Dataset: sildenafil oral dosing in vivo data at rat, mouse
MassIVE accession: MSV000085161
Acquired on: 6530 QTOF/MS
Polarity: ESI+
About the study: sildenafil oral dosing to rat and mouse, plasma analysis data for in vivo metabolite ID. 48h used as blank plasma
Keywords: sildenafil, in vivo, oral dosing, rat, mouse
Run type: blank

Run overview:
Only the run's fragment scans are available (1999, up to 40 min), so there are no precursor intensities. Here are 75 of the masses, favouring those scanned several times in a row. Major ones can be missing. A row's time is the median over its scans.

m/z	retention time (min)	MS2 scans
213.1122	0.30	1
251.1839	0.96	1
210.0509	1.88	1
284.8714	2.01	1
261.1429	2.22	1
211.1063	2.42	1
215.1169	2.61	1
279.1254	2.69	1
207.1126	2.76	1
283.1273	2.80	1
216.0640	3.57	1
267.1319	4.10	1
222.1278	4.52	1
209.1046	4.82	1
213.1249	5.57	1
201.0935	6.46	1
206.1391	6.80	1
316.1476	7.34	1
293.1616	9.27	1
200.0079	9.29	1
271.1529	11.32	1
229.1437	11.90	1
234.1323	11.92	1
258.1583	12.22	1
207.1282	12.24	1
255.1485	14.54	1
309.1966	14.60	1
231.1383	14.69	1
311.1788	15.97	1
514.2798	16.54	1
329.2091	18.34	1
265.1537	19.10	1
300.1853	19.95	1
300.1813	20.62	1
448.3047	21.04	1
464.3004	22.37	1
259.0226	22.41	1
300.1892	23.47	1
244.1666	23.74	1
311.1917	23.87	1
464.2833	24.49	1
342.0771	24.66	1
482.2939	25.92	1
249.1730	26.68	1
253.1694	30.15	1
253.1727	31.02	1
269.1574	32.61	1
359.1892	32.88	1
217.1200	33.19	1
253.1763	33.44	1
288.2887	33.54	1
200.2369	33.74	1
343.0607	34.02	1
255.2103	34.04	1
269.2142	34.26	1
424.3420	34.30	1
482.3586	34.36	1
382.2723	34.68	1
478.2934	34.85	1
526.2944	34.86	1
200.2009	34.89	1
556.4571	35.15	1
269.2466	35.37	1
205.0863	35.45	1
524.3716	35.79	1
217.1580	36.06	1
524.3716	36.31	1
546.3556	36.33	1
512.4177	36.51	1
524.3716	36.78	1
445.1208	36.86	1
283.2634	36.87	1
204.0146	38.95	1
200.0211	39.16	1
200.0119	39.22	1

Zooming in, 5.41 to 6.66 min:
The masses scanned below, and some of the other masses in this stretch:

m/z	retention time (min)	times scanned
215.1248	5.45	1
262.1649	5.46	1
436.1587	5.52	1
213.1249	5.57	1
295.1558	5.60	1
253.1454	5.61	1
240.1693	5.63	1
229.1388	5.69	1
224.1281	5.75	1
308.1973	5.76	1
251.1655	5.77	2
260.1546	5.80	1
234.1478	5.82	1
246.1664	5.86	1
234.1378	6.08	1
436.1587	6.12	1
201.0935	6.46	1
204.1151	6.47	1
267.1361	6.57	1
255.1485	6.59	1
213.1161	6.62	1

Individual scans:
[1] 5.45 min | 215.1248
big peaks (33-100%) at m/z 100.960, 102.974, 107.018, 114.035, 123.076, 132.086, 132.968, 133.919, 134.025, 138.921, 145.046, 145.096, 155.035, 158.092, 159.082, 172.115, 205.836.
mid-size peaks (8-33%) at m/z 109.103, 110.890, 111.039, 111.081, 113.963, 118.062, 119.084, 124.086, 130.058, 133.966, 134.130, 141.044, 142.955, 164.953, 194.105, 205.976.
No confident formula. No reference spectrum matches.

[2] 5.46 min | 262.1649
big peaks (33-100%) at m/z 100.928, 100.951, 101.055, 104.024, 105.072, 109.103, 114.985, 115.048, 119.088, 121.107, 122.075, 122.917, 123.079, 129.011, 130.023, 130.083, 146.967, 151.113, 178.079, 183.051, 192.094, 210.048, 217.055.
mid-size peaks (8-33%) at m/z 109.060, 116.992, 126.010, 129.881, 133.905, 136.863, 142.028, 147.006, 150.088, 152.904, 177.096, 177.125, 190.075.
Best ion formula, uncertain: C12H24NO5+. This ion alone may not settle the call. Some main peaks are unassigned, so the spectrum may be mixed.

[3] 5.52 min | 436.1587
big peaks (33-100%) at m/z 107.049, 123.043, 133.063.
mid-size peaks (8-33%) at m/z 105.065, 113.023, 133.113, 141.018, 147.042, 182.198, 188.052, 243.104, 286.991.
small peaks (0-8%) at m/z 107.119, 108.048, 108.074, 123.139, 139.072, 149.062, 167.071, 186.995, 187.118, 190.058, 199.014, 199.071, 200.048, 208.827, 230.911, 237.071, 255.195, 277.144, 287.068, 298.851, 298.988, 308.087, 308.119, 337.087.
By mass alone: 141.018 C6H5O4+, 113.023 C5H5O3+, 107.049 C7H7O+. No confident formula. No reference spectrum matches.

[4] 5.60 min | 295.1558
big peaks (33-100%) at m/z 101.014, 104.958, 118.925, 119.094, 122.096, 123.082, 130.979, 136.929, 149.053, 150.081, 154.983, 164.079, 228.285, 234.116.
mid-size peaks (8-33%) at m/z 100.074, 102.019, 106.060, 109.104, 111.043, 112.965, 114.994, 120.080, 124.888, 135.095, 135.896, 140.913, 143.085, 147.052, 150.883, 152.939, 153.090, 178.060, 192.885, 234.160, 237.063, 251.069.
By mass alone: 143.085 C11H11+, 122.096 C8H12N+. No confident formula. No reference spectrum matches.

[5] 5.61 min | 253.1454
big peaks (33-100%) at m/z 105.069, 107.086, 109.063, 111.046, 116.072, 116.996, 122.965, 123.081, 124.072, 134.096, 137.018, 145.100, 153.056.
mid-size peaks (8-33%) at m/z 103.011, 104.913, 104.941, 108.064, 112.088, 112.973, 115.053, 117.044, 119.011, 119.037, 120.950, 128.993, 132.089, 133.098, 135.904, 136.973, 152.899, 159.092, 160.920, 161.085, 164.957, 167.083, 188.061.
By mass alone: 159.092 C10H11N2+, 134.096 C9H12N+, 107.086 C8H11+, 105.069 C8H9+. No confident formula. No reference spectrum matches.

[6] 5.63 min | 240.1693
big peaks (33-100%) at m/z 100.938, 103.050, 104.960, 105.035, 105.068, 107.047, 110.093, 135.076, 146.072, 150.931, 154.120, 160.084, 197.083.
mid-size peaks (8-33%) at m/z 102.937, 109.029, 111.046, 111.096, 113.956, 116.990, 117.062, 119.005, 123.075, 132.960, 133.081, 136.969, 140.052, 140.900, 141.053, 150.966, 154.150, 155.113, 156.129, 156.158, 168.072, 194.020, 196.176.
By mass alone: 109.029 C6H5O2+, 103.050 C3H7N2O2+. No confident formula. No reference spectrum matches.

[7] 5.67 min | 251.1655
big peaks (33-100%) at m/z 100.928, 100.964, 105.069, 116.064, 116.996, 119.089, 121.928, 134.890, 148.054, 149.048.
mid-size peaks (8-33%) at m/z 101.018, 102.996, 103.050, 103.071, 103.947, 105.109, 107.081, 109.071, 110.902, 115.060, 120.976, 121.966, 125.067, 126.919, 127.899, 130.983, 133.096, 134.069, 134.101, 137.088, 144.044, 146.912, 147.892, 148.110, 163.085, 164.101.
No confident formula. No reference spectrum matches.

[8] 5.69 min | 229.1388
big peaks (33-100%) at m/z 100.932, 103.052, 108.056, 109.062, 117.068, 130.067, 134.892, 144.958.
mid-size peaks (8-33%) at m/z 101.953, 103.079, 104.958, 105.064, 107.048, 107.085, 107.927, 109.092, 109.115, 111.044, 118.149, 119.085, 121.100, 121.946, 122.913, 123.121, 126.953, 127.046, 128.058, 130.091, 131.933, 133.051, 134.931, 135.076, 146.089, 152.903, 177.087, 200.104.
No confident formula. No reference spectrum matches.

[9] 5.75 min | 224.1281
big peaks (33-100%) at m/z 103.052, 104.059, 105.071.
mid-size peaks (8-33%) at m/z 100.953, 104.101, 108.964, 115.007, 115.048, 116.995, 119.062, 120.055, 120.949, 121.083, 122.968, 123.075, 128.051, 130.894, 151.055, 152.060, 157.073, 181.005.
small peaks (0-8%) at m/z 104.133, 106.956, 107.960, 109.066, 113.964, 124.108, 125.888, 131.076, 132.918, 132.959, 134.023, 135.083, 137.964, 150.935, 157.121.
Best ion formula, uncertain: C12H18NO3+. Some main peaks are unassigned, so the spectrum may be mixed.

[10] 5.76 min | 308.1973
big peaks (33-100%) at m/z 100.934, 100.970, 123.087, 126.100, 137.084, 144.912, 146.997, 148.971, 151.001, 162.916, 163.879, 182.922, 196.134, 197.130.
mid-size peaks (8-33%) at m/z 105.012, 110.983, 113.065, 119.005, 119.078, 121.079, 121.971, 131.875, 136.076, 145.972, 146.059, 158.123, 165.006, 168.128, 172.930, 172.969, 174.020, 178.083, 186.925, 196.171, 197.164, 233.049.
Best ion formula, uncertain: C16H26N3O3+. Some main peaks are unassigned, so the spectrum may be mixed.

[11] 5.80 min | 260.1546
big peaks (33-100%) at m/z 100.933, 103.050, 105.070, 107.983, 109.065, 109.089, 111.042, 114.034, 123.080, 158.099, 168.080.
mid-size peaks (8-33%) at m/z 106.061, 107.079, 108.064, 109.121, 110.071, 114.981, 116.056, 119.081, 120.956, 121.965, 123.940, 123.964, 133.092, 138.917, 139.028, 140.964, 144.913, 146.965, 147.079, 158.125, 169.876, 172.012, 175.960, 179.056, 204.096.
No confident formula. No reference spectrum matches.

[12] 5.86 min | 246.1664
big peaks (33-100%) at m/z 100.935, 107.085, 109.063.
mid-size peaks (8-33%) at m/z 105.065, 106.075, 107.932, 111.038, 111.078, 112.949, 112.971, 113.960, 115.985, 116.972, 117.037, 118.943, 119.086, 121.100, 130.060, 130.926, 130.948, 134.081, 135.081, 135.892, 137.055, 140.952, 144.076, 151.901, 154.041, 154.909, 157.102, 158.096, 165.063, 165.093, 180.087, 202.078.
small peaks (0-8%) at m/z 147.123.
No confident formula. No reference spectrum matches.

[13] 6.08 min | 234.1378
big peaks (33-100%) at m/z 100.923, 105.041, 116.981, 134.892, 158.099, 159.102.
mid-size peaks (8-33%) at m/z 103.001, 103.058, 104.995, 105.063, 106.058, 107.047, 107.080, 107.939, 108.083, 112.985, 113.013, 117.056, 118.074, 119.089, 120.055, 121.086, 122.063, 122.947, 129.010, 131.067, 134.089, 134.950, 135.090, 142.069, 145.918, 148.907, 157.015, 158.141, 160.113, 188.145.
No confident formula. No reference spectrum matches.

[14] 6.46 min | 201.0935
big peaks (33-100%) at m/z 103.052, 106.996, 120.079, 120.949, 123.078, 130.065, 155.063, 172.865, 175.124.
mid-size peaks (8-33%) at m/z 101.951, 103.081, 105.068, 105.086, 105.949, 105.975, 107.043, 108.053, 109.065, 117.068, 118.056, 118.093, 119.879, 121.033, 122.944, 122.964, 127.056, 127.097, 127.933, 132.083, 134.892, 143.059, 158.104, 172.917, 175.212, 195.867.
By mass alone: 109.065 C7H9O+. No confident formula. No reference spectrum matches.

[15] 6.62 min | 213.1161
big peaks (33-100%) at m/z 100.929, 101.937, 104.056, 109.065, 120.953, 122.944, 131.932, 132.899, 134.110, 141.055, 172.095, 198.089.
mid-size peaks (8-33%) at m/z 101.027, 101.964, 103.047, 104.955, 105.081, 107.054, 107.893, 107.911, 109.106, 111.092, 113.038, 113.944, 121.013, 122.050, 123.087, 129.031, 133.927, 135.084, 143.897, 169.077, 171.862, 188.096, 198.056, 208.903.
No confident formula. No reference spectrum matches.

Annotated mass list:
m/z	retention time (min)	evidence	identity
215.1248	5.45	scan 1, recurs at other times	unknown (perhaps background, or a peak's tail)
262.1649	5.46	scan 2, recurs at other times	tentatively C12H24NO5+ (the spectrum may be mixed) (perhaps background, or a peak's tail)
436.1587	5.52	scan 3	unknown
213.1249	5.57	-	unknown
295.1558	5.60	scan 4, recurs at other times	unknown (perhaps background, or a peak's tail)
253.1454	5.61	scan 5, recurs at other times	unknown (perhaps background, or a peak's tail)
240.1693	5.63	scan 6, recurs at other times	unknown (perhaps background, or a peak's tail)
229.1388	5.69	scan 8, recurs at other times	unknown (perhaps background, or a peak's tail)
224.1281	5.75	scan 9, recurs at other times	tentatively C12H18NO3+ (the spectrum may be mixed) (perhaps background, or a peak's tail)
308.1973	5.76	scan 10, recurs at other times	tentatively C16H26N3O3+ (the spectrum may be mixed) (perhaps background, or a peak's tail)
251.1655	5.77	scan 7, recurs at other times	unknown (perhaps background, or a peak's tail)
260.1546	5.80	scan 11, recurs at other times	unknown (perhaps background, or a peak's tail)
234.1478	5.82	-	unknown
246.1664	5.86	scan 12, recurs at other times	unknown (perhaps background, or a peak's tail)
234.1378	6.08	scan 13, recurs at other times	unknown (perhaps background, or a peak's tail)
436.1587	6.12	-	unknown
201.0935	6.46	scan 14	unknown
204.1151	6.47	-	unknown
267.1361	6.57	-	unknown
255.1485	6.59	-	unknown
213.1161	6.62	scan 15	unknown